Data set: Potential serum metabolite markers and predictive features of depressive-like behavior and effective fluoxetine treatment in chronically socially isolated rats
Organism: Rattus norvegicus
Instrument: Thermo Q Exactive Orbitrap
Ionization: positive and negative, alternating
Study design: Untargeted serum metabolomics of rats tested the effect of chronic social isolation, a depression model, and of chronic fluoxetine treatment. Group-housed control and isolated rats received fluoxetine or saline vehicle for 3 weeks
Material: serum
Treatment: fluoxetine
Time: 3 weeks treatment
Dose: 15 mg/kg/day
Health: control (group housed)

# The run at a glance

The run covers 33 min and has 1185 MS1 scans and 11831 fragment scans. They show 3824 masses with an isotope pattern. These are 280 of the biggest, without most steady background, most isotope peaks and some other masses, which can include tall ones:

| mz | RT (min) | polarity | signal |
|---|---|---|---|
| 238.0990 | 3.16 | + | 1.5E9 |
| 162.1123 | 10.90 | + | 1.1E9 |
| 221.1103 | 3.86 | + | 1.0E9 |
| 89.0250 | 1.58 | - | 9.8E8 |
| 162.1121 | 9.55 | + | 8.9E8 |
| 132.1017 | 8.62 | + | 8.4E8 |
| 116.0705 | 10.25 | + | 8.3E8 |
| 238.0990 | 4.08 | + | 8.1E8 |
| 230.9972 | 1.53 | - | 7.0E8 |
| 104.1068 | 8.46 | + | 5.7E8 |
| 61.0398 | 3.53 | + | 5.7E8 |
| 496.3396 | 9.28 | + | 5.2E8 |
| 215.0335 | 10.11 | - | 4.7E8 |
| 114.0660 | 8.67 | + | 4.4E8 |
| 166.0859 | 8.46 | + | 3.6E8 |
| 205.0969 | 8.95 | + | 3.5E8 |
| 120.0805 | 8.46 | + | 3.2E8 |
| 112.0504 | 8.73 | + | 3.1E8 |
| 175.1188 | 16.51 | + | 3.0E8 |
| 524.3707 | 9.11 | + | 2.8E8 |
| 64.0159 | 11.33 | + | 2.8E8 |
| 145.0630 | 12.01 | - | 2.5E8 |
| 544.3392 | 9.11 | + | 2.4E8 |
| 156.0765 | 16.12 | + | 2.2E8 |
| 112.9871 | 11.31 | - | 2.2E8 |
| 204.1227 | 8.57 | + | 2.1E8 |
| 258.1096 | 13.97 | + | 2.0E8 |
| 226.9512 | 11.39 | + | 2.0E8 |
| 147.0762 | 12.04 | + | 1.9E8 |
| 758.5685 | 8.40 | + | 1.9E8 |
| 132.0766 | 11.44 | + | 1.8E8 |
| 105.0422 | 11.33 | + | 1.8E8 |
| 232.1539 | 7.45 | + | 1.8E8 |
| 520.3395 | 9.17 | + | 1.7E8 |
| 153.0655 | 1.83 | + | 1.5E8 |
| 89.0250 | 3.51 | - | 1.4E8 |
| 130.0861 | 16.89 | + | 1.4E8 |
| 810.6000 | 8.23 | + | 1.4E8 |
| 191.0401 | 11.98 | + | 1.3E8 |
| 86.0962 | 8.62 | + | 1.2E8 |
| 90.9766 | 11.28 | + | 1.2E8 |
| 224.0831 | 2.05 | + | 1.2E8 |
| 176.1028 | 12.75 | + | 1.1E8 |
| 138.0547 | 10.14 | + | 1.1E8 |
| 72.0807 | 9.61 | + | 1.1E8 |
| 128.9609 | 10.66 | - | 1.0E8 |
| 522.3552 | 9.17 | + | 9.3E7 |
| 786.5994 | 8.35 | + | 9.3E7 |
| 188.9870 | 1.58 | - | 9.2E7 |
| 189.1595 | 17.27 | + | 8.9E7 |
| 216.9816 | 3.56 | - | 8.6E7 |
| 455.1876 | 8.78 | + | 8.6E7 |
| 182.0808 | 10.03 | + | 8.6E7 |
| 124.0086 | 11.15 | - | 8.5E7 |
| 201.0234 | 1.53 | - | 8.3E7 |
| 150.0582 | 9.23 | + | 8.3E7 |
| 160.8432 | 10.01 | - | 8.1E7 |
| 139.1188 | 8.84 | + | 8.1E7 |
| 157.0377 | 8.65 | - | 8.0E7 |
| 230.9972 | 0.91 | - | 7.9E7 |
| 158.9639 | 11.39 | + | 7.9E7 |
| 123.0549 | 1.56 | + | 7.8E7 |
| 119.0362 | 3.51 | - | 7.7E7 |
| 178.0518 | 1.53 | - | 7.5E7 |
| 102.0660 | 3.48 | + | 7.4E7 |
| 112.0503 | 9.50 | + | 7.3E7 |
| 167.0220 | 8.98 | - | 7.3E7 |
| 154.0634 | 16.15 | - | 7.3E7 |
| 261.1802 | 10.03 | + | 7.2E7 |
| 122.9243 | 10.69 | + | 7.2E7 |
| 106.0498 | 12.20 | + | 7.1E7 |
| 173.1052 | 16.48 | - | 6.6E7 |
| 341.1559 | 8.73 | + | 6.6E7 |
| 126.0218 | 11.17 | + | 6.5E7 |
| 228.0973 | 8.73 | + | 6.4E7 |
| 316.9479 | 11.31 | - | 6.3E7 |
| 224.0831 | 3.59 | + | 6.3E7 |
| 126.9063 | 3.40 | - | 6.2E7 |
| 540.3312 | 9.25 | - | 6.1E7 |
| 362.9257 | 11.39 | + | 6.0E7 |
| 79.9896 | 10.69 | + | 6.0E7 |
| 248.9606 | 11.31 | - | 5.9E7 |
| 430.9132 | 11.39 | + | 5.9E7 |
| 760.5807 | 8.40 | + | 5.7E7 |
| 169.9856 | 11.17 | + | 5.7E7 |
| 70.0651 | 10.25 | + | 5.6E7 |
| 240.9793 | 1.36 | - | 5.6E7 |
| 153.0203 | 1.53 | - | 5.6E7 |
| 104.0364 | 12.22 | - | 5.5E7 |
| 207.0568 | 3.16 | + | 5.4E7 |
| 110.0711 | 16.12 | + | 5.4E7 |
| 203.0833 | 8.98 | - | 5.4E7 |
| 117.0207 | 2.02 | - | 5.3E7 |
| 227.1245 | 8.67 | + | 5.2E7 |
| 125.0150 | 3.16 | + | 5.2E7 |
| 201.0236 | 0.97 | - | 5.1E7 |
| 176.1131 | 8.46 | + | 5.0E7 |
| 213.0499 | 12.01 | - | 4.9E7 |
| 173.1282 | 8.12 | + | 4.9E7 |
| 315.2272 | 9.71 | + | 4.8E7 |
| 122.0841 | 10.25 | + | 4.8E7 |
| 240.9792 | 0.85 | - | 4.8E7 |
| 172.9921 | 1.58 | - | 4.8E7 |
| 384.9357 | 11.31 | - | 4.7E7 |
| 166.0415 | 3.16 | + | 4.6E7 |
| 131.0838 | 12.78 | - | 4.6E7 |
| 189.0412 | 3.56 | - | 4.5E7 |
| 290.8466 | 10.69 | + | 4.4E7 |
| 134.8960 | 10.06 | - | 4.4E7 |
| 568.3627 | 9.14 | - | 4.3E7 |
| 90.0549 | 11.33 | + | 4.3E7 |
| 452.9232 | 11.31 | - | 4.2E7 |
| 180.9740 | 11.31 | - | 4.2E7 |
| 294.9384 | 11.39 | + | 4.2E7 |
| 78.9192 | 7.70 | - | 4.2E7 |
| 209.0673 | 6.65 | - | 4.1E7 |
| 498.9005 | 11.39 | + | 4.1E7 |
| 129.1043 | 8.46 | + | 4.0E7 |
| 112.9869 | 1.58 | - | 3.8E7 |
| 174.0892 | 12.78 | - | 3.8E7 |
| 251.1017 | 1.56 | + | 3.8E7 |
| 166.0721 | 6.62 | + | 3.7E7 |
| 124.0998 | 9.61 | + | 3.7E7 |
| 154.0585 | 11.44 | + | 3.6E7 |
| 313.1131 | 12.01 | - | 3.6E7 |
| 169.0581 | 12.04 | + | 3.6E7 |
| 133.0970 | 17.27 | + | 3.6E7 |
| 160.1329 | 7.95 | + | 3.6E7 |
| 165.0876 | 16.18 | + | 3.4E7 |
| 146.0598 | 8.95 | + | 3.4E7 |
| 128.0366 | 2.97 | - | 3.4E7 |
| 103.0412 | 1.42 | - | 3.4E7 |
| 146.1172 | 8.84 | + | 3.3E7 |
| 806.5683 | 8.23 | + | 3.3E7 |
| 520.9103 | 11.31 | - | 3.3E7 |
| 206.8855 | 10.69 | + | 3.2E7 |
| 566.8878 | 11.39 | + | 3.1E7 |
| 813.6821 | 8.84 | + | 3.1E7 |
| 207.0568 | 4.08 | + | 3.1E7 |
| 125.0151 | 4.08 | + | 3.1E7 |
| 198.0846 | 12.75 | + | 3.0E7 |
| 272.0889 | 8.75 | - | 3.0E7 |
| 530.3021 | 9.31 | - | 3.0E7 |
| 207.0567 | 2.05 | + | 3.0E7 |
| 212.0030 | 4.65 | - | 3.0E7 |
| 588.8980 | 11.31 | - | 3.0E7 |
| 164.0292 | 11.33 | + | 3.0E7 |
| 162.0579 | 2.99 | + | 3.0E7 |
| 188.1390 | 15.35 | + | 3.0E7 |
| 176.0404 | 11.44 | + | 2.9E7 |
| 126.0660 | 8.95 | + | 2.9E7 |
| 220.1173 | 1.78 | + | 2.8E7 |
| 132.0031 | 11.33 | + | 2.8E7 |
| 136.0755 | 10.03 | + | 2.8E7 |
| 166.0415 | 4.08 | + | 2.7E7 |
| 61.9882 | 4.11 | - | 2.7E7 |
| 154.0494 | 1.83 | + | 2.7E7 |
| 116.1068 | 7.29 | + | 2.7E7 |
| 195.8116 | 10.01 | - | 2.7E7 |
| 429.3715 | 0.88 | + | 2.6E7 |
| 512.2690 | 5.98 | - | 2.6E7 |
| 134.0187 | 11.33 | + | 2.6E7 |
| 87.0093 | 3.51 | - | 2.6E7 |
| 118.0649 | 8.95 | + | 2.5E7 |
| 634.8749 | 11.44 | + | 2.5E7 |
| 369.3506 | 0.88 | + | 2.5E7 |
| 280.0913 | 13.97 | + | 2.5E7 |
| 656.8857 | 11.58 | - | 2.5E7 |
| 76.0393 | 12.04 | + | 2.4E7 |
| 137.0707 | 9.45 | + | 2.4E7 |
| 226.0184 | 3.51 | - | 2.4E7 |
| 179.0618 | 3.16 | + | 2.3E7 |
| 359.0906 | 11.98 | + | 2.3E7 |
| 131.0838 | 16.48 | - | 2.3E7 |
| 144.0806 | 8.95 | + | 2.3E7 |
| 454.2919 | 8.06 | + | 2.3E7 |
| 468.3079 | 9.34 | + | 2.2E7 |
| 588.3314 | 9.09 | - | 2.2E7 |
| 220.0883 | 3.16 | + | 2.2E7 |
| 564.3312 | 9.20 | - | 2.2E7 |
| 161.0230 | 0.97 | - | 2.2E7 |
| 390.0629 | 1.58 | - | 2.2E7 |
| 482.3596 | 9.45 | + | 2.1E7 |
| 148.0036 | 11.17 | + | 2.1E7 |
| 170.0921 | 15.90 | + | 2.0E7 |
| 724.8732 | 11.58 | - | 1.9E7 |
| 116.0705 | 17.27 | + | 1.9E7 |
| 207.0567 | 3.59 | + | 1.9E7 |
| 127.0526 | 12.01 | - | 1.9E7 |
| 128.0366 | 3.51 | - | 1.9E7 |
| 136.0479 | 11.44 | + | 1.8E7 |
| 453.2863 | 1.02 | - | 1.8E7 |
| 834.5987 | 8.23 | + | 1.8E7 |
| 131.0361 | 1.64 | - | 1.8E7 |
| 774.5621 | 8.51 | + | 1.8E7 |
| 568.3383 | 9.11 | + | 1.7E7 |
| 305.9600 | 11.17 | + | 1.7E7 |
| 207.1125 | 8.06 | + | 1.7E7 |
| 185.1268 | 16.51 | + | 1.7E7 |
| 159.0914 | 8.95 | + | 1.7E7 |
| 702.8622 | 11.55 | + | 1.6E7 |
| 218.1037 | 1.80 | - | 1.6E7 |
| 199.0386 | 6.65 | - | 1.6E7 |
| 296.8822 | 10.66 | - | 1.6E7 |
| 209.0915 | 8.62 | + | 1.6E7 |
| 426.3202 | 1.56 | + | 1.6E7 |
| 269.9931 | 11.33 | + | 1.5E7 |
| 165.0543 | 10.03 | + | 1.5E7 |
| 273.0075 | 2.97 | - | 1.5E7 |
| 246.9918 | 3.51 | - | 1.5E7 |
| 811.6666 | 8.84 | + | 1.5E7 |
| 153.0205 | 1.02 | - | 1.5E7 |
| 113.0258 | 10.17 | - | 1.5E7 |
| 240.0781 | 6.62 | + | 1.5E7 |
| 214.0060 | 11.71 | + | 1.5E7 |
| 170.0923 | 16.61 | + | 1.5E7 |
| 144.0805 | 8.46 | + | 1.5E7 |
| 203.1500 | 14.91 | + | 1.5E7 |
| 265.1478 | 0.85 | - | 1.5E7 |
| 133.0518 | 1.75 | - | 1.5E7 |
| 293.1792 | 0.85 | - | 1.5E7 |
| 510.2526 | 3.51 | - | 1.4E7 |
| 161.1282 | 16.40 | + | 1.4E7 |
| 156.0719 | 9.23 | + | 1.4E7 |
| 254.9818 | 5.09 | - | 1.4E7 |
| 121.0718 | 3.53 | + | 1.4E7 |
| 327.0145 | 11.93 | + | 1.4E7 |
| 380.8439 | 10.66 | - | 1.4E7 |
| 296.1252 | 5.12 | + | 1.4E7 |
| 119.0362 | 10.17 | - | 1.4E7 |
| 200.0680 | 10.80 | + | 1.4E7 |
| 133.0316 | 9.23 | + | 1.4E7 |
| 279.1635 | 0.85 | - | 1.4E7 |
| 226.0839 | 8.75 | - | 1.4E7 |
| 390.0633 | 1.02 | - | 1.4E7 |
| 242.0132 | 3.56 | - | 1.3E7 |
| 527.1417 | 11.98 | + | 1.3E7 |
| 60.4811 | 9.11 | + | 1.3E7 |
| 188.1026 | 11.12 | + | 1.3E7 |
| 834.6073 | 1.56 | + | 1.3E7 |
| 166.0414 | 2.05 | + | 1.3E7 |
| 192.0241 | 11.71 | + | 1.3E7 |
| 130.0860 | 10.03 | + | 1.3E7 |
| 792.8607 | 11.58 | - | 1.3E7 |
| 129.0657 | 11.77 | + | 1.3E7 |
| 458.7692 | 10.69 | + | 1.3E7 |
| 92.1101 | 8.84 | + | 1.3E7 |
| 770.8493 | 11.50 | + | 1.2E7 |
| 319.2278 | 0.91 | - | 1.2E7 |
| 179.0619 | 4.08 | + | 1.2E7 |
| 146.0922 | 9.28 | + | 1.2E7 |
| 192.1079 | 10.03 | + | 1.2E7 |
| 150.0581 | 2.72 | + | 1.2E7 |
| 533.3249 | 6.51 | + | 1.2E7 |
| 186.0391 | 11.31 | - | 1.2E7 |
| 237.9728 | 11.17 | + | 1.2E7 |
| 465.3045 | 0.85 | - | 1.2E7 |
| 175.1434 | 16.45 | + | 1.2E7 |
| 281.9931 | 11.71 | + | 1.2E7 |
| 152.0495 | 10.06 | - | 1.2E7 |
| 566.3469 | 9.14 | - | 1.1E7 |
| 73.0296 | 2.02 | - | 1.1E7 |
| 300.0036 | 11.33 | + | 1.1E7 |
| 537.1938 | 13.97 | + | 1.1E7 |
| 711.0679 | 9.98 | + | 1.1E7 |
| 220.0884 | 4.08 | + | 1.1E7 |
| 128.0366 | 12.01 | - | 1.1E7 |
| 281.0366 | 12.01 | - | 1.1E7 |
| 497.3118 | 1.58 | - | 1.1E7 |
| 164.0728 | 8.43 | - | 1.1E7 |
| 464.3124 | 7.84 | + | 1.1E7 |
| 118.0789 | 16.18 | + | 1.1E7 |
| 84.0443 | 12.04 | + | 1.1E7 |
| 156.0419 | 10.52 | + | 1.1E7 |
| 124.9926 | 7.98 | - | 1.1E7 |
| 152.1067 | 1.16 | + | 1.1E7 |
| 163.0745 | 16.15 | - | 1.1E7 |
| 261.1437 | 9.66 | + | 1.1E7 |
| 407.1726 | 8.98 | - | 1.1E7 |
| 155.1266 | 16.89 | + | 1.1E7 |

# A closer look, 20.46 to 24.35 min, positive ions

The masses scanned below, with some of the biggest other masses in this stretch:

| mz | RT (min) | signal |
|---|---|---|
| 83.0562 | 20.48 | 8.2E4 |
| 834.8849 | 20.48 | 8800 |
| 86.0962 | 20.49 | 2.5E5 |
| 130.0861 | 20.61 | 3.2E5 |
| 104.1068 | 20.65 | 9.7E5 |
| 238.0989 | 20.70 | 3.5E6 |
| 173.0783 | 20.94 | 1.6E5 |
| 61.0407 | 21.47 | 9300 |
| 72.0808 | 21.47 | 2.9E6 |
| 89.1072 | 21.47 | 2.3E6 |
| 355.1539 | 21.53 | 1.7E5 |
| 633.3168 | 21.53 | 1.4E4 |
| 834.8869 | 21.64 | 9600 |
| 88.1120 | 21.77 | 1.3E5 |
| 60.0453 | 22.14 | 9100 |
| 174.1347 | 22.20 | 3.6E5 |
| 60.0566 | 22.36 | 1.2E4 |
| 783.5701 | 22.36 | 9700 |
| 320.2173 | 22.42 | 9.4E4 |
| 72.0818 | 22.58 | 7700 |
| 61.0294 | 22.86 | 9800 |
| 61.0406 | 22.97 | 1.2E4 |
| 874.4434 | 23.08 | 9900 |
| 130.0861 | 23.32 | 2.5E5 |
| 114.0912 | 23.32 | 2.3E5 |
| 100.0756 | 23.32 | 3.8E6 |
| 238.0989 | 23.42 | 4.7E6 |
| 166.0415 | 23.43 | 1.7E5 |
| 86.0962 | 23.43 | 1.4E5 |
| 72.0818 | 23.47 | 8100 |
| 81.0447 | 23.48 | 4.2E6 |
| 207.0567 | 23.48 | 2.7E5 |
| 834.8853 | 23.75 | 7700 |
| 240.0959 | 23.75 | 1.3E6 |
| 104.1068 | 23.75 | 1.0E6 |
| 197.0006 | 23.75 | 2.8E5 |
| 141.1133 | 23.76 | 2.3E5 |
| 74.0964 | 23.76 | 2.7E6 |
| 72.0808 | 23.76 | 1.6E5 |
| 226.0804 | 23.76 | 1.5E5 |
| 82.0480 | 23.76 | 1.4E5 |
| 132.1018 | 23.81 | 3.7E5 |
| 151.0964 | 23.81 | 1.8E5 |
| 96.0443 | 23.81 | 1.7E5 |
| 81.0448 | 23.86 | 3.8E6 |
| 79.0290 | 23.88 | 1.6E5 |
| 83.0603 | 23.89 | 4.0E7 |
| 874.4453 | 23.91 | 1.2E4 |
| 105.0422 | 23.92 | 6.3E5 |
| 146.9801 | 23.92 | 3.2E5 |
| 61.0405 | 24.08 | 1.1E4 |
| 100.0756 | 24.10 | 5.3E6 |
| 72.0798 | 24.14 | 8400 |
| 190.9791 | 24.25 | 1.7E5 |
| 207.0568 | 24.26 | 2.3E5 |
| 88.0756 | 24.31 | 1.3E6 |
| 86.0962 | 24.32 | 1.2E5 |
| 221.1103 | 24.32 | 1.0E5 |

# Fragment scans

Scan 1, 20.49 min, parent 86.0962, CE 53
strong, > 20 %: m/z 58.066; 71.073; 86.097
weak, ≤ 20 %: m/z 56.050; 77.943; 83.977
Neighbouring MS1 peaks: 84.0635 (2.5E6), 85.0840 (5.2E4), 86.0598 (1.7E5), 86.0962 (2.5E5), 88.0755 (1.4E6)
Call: Ion C5H12N+, likely [M+H]+ of C5H11N; structure open.
Annotated peaks: 56.050 = C3H6N+; 58.066 = C3H8N+; 86.097 = precursor
Possible structures for C5H11N [M+H]+ (probability): N,N-dimethylcyclopropanamine, CN(C)C1CC1 (0.12); 2-ethyl-2-methylaziridine, CCC1(C)CN1 (0.08); 1-ethyl-2-methylaziridine, CCN1CC1C (0.07); something else (0.73)

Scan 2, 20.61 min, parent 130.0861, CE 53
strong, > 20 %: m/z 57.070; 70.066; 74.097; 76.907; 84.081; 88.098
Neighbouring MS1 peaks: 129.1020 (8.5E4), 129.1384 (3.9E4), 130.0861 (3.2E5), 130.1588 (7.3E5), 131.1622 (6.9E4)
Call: Ion C6H12NO2+, likely [M+H]+ of C6H11NO2; structure open.
Annotated peaks: 57.070 = C4H9+; 70.066 = C4H8N+; 74.097 = C4H12N+; 84.081 = C5H10N+
Possible structures for C6H11NO2 [M+H]+ (probability): 2-iminohexanoic acid, CCCCC(=N)C(=O)O (0.04); 2-imino-3-methylpentanoic acid, CCC(C)C(=N)C(=O)O (0.04); Pipecolic acid, O=C(O)C1CCCCN1 (0.03); something else (0.89)

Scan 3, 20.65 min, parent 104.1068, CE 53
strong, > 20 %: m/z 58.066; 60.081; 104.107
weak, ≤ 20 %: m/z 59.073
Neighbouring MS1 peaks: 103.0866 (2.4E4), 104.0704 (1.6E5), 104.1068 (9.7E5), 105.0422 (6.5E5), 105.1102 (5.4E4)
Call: [M]+ of C5H14NO: Choline, C[N+](C)(C)CCO.
Annotated peaks: 58.066 = C3H8N+ dimethyliminium; 60.081 = C3H10N+ protonated trimethylamine; 104.107 = precursor
Possible structures for C5H14NO [M]+ (probability): Choline, C[N+](C)(C)CCO (0.92); something else (0.08)

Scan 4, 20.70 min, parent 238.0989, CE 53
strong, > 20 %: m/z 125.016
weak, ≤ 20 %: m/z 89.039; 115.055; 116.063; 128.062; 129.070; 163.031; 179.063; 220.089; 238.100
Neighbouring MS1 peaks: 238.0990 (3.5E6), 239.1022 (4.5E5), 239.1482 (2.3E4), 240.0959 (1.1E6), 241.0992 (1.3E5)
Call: C13H16ClNO, seen as [M+H]+. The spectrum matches Ketamine, CNC1(c2ccccc2Cl)CCCCC1=O (MSI level 2).
Annotated peaks: 89.039 = C7H5+; 115.055 = C9H7+; 125.016 = C7H6Cl+ chlorobenzyl; 128.062 = C10H8+•; 129.070 = C10H9+; 163.031 = C10H8Cl+; 238.100 = precursor

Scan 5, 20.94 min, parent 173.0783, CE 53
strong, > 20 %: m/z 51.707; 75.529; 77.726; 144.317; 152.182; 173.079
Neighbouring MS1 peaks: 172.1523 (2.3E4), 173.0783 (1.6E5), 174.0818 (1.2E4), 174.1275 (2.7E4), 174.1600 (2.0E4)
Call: Ion formula probably C6H14NaO4+. This ion alone may not settle the call. Some main peaks are unassigned, so the spectrum may be mixed.

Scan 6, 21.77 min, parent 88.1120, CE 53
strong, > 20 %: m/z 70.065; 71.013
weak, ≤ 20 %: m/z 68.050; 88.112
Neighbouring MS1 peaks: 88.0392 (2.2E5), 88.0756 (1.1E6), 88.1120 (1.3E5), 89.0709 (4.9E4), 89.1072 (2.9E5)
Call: The ion is C5H14N+. The spectrum may be mixed.

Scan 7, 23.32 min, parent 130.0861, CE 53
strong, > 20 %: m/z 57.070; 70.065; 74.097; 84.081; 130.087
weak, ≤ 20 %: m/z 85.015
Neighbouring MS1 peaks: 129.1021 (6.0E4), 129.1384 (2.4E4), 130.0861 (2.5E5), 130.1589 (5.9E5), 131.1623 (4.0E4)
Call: The ion is C6H12NO2+.
Annotated peaks: 57.070 = C4H9+; 70.065 = C4H8N+; 74.097 = C4H12N+; 84.081 = C5H10N+; 130.087 = precursor
Possible structures for C6H11NO2 [M+H]+ (probability): Pipecolic acid, O=C(O)C1CCCCN1 (0.34); something else (0.66)

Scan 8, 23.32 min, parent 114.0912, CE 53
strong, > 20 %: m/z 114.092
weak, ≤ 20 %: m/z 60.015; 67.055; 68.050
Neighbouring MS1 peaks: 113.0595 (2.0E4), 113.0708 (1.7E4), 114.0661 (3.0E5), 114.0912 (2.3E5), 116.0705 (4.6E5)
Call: The ion is C6H12NO+.
Annotated peaks: 67.055 = C5H7+; 68.050 = C4H6N+; 114.092 = precursor
Possible structures for C6H11NO [M+H]+ (probability): 2-(2,5-dihydro-1H-pyrrol-2-yl)ethanol, OCCC1C=CCN1 (0.23); something else (0.77)

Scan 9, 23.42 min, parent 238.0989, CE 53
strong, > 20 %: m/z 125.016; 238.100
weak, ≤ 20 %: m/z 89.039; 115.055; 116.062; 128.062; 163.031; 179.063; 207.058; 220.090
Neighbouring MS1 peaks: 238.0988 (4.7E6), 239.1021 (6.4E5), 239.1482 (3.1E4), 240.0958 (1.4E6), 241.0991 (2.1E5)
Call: Level 2: Ketamine | C13H16ClNO | [M+H]+ | CNC1(c2ccccc2Cl)CCCCC1=O Regioisomers cannot be ruled out by MS2.
Annotated peaks: 89.039 = C7H5+; 115.055 = C9H7+; 125.016 = C7H6Cl+ chlorobenzyl; 163.031 = C10H8Cl+; 238.100 = precursor

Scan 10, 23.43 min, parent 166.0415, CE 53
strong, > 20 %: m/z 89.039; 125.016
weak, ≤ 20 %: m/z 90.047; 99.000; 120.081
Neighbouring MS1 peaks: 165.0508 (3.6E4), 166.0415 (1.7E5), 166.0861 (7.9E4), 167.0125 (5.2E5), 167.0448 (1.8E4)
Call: The ion is C9H9ClN+. Likely class: Benzene and substituted derivatives.
Annotated peaks: 89.039 = C7H5+; 90.047 = C7H6+•; 99.000 = C5H4Cl+; 125.016 = C7H6Cl+

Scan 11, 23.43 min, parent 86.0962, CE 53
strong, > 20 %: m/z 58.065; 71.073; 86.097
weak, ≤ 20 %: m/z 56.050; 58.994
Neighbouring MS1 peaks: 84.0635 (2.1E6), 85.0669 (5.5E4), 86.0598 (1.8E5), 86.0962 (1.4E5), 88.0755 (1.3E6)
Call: The ion is C5H12N+.
Annotated peaks: 56.050 = C3H6N+; 58.065 = C3H8N+; 86.097 = precursor

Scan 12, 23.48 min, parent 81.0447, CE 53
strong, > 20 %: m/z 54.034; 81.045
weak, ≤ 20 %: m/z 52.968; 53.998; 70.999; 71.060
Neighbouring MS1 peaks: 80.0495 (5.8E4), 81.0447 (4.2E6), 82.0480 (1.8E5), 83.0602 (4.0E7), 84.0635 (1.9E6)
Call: The ion is C4H5N2+.
Annotated peaks: 54.034 = C3H4N+; 81.045 = precursor
Possible structures for C4H4N2 [M+H]+ (probability): Pyrimidine, c1cncnc1 (0.10); Pyrazine, c1cnccn1 (0.10); something else (0.80)

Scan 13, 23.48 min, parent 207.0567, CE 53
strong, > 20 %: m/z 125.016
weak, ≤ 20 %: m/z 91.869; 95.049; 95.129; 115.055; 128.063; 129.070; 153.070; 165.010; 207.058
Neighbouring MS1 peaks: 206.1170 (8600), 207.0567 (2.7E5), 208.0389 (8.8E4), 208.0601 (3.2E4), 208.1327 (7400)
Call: The ion is C12H12ClO+.
Annotated peaks: 95.049 = C6H7O+; 115.055 = C9H7+; 125.016 = C7H6Cl+; 128.063 = C10H8+•; 129.070 = C10H9+; 153.070 = C12H9+; 165.010 = C9H6ClO+; 207.058 = precursor

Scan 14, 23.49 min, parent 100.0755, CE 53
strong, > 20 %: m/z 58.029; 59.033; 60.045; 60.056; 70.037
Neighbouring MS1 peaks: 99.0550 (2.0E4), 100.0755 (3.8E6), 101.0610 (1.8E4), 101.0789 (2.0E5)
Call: The ion is C5H10NO+.
Annotated peaks: 58.029 = C2H4NO+; 60.045 = C2H6NO+

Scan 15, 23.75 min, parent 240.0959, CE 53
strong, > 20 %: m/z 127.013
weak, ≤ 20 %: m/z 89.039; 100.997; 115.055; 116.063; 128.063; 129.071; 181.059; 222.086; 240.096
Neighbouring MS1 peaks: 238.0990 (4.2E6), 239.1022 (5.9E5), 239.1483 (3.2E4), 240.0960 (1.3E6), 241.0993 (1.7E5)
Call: The ion is C13H17ClNO+. The selected precursor is its M+2 isotope peak.

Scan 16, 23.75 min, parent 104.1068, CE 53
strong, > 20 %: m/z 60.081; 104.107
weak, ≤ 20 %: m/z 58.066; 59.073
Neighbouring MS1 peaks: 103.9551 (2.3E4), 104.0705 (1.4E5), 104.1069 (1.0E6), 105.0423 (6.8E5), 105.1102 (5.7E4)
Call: [M]+ of C5H14NO; best candidate, uncertain: Choline, C[N+](C)(C)CCO.
Annotated peaks: 58.066 = C3H8N+; 60.081 = C3H10N+; 104.107 = precursor
Possible structures for C5H14NO [M]+ (probability): Choline, C[N+](C)(C)CCO (0.67); something else (0.33)

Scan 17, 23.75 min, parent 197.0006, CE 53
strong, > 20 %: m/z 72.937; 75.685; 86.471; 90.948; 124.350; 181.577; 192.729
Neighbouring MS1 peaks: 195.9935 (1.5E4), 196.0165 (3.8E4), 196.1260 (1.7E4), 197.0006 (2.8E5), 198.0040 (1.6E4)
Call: Likely inorganic or metal-containing ion. This scan alone may not settle the call.

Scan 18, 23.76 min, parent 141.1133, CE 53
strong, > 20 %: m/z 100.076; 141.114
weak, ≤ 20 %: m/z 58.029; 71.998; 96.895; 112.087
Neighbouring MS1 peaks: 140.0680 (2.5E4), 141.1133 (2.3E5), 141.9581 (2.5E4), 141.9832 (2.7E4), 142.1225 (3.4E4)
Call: Ion formula probably C6H13N4+. Some main peaks are unassigned, so the spectrum may be mixed.

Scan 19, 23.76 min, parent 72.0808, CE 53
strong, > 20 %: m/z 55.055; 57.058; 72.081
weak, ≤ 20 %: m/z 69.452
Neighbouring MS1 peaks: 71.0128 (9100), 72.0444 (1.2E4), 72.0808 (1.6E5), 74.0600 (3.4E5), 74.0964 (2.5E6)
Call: Ion C4H10N+, likely [M+H]+ of C4H9N; structure open. This scan alone may not settle the call.
Annotated peaks: 55.055 = C4H7+; 72.081 = precursor
Possible structures for C4H9N [M+H]+ (probability): Pyrrolidine, C1CCNC1 (0.29); N-methylprop-1-en-2-amine, C=C(C)NC (0.03); something else (0.68)

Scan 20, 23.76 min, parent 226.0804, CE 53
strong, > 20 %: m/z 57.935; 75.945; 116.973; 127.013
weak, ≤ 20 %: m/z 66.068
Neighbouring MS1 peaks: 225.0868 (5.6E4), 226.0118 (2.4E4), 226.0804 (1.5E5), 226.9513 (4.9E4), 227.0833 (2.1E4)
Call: The ion is C12H15ClNO+. The selected precursor is its M+2 isotope peak.

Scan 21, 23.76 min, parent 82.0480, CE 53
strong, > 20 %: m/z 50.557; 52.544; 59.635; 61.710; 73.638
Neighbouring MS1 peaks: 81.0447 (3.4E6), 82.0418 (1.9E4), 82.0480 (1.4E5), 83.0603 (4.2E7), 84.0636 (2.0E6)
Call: The ion is C4H5N2+. The selected precursor is its M+1 isotope peak.

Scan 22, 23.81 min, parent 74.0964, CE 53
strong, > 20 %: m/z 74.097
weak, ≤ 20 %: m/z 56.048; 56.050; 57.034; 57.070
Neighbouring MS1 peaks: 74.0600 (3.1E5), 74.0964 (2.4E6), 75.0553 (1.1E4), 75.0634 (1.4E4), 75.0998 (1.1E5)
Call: The ion is C4H12N+.
Annotated peaks: 57.070 = C4H9+; 74.097 = precursor

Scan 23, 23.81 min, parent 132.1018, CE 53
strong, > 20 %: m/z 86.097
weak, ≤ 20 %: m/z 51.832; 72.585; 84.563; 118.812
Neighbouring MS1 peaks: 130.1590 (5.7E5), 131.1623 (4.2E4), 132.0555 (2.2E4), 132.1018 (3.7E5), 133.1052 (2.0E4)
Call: Ion C6H14NO2+, likely [M+H]+ of C6H13NO2; structure open. This scan alone may not settle the call.
Annotated peaks: 86.097 = C5H12N+
Possible structures for C6H13NO2 [M+H]+ (probability): Leucine, CC(C)CC(N)C(=O)O (0.45); Isoleucine, CCC(C)C(N)C(=O)O (0.06); something else (0.49)

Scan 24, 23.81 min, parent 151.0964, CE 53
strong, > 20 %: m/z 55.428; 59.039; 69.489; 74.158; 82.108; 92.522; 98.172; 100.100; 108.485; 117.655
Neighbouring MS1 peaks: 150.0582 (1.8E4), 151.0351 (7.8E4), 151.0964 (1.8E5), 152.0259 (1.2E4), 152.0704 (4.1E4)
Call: Ion C6H15O4+, likely [M+H]+ of C6H14O4; structure open. Some main peaks are unassigned, so the spectrum may be mixed.

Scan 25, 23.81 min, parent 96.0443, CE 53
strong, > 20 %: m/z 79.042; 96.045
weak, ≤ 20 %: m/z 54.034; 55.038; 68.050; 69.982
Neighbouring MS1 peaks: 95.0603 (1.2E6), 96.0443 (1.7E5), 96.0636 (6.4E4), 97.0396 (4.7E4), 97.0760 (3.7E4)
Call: [M+H]+ of C5H5NO; best candidate, uncertain: Pyridine-N-oxide, [O-][n+]1ccccc1.
Annotated peaks: 54.034 = C3H4N+; 68.050 = C4H6N+; 79.042 = C5H5N+•; 96.045 = precursor
Possible structures for C5H5NO [M+H]+ (probability): Pyridine-N-oxide, [O-][n+]1ccccc1 (0.54); N-cyclopenta-2,4-dien-1-ylidenehydroxylamine, ON=C1C=CC=C1 (0.10); something else (0.36)

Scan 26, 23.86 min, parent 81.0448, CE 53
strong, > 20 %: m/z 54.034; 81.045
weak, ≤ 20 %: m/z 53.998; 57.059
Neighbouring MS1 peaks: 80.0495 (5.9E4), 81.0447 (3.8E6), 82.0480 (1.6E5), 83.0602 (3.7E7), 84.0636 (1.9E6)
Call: Ion C4H5N2+, likely [M+H]+ of C4H4N2; structure open.
Annotated peaks: 54.034 = C3H4N+; 81.045 = precursor
Possible structures (probability): Pyrimidine, c1cncnc1 as [M+H]+ (0.18); 1H-imidazol-5-ylmethanol, OCc1cnc[nH]1 as [M+H-H2O]+ (0.07); Pyrazine, c1cnccn1 as [M+H]+ (0.03); something else (0.72)

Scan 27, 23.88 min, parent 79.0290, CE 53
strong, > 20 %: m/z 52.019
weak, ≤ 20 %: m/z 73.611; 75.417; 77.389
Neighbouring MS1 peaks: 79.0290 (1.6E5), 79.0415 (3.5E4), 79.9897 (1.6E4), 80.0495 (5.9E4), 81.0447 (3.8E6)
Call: Ion C4H3N2+, likely [M+H]+ of C4H2N2; structure open. This scan alone may not settle the call.
Annotated peaks: 52.019 = C3H2N+

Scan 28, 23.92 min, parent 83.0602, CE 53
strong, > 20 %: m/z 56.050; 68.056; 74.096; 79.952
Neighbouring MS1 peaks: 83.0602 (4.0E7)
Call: Ion C4H7N2+, likely [M+H]+ of C4H6N2; structure open.
Annotated peaks: 56.050 = C3H6N+
Possible structures for C4H6N2 [M+H]+ (probability): Fomepizole, Cc1cn[nH]c1 (0.41); 1-Methylimidazole, Cn1ccnc1 (0.13); 4-methylimidazole, Cc1cnc[nH]1 (0.06); something else (0.40)

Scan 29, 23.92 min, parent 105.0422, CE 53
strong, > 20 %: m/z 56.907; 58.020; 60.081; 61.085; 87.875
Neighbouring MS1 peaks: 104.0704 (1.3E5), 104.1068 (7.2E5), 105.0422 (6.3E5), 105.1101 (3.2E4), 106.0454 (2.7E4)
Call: The ion is C4H6N2Na+. This ion alone may not settle the call. Some main peaks are unassigned, so the spectrum may be mixed.

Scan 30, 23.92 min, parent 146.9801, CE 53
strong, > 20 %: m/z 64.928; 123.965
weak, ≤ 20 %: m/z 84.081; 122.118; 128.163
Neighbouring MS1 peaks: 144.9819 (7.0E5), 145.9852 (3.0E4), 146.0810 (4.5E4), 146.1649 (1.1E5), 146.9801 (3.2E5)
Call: Likely inorganic or metal-containing ion.

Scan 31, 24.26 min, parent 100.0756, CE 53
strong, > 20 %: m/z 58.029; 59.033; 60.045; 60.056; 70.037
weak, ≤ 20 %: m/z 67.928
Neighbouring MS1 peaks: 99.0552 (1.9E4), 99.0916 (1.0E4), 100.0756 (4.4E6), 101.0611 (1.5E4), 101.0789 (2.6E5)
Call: The ion is C5H10NO+.
Annotated peaks: 58.029 = C2H4NO+; 60.045 = C2H6NO+

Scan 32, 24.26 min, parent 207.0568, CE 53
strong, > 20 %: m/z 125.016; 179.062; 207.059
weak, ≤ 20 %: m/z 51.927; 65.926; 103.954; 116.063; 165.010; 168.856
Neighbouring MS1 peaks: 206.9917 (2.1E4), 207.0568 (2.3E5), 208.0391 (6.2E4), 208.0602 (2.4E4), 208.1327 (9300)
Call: Ion formula probably C12H12ClO+.
Annotated peaks: 116.063 = C9H8+•; 125.016 = C7H6Cl+; 165.010 = C9H6ClO+; 179.062 = C11H12Cl+; 207.059 = precursor

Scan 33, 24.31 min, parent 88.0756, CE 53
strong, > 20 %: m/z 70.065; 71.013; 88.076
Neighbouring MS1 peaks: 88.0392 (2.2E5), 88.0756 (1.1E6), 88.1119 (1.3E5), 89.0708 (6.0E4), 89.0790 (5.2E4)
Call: Ion C4H10NO+, likely [M+H]+ of C4H9NO; structure open.
Annotated peaks: 70.065 = C4H8N+; 88.076 = precursor
Possible structures for C4H9NO [M+H]+ (probability): 2-(1-Aziridinyl)ethanol, OCCN1CC1 (0.17); pyrrolidin-3-ol, OC1CCNC1 (0.06); Morpholine, C1COCCN1 (0.06); 3-aminobutan-2-one, CC(=O)C(C)N (0.04); something else (0.67)

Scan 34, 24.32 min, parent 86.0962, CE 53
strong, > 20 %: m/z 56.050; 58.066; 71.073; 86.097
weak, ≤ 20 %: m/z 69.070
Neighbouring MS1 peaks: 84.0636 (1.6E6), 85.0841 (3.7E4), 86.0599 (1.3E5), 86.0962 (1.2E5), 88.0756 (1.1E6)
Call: The ion is C5H12N+.
Annotated peaks: 56.050 = C3H6N+; 58.066 = C3H8N+; 69.070 = C5H9+; 86.097 = precursor

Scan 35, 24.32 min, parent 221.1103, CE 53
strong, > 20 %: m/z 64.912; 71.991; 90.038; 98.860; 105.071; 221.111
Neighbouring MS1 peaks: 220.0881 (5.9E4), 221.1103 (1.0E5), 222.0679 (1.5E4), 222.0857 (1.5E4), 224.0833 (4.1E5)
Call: [M+H]+ of C12H16N2S: Xylazine, Cc1cccc(C)c1NC1=NCCCS1.
Annotated peaks: 71.991 = C2H2NS+; 90.038 = C3H8NS+; 105.071 = C8H9+ from *c1c(C)cccc1C; 221.111 = precursor
Possible structures for C12H16N2S [M+H]+ (probability): Xylazine, Cc1cccc(C)c1NC1=NCCCS1 (0.94); something else (0.06)

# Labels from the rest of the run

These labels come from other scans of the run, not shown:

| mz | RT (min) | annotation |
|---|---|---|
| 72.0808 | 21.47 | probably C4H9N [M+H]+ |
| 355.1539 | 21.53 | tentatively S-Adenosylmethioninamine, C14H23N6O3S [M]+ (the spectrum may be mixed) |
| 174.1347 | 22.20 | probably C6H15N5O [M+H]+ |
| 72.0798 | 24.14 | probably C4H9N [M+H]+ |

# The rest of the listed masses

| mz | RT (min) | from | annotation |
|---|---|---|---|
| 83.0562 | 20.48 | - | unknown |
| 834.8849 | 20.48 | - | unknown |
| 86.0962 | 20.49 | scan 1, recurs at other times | probably C5H11N [M+H]+ (perhaps background, or a peak's tail) |
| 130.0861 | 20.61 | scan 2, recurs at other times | probably C6H11NO2 [M+H]+ (perhaps background, or a peak's tail) |
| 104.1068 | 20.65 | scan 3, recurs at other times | Choline, C5H14NO [M]+ (perhaps background, or a peak's tail) |
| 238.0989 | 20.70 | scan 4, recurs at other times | putatively Ketamine, C13H16ClNO [M+H]+ (perhaps background, or a peak's tail) |
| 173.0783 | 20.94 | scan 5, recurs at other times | tentatively C6H14NaO4+ (the spectrum may be mixed) (perhaps background, or a peak's tail) |
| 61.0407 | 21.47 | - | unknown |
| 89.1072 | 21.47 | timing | probably [M+NH4]+ of the molecule that gives 72.0808 (C4H9N) |
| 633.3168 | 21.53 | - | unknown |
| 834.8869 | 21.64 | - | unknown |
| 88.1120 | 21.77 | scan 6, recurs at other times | probably C5H14N+ (the spectrum may be mixed) (perhaps background, or a peak's tail) |
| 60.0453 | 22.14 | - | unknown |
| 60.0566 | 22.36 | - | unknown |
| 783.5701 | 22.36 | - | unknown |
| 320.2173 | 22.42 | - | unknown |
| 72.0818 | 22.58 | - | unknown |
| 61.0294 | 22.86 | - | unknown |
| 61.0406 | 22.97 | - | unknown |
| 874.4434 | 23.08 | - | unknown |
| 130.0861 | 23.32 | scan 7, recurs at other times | C6H12NO2+ (perhaps background, or a peak's tail) |
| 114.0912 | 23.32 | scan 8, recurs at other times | C6H12NO+ (perhaps background, or a peak's tail) |
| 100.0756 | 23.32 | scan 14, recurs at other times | C5H10NO+ (perhaps background, or a peak's tail) |
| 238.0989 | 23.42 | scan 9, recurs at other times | putatively Ketamine, C13H16ClNO [M+H]+ (perhaps background, or a peak's tail) |
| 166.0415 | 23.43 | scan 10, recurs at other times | C9H9ClN+ (perhaps background, or a peak's tail) |
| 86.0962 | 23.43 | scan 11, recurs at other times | C5H12N+ (perhaps background, or a peak's tail) |
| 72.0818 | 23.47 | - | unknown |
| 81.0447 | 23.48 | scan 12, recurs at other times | C4H5N2+ (perhaps background, or a peak's tail) |
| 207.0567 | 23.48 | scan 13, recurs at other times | C12H12ClO+ (perhaps background, or a peak's tail) |
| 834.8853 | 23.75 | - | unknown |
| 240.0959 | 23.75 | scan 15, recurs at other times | perhaps an isotope peak of C13H17ClNO+ (perhaps background, or a peak's tail) |
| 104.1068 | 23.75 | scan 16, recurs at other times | tentatively Choline, C5H14NO [M]+ (perhaps background, or a peak's tail) |
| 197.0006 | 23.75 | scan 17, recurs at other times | probably an inorganic or metal-containing ion (perhaps background, or a peak's tail) |
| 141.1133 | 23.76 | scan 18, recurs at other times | tentatively C6H13N4+ (the spectrum may be mixed) (perhaps background, or a peak's tail) |
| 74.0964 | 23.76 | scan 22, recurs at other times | C4H12N+ (perhaps background, or a peak's tail) |
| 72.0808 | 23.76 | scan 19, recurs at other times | probably C4H9N [M+H]+ (perhaps background, or a peak's tail) |
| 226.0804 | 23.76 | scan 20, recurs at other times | perhaps an isotope peak of C12H15ClNO+ (perhaps background, or a peak's tail) |
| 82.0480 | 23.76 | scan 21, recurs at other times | perhaps an isotope peak of C4H5N2+ (perhaps background, or a peak's tail) |
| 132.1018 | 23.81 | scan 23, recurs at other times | probably C6H13NO2 [M+H]+ (perhaps background, or a peak's tail) |
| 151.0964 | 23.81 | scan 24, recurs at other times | probably C6H14O4 [M+H]+ (the spectrum may be mixed) (perhaps background, or a peak's tail) |
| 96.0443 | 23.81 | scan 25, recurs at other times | tentatively Pyridine-N-oxide, C5H5NO [M+H]+ (perhaps background, or a peak's tail) |
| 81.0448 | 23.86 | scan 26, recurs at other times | probably C4H4N2 [M+H]+ (perhaps background, or a peak's tail) |
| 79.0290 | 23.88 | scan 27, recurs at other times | probably C4H2N2 [M+H]+ (perhaps background, or a peak's tail) |
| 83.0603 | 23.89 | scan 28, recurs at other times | probably C4H6N2 [M+H]+ (perhaps background, or a peak's tail) |
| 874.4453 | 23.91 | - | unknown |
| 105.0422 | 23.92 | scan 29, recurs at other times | probably C4H6N2Na+ (the spectrum may be mixed) (perhaps background, or a peak's tail) |
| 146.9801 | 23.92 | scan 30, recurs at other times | probably an inorganic or metal-containing ion (perhaps background, or a peak's tail) |
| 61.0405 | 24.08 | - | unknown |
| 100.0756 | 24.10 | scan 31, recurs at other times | C5H10NO+ (perhaps background, or a peak's tail) |
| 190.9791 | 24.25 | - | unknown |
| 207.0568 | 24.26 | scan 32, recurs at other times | tentatively C12H12ClO+ (perhaps background, or a peak's tail) |
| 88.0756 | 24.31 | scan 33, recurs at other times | probably C4H9NO [M+H]+ (perhaps background, or a peak's tail) |
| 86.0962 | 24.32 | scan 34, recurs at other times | C5H12N+ (perhaps background, or a peak's tail) |
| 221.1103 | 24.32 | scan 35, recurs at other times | Xylazine, C12H16N2S [M+H]+ (perhaps background, or a peak's tail) |

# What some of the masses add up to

- At 21.47 min, 2 masses probably come from one molecule, C4H9N: 72.0808 [M+H]+ and 89.1072 [M+NH4]+.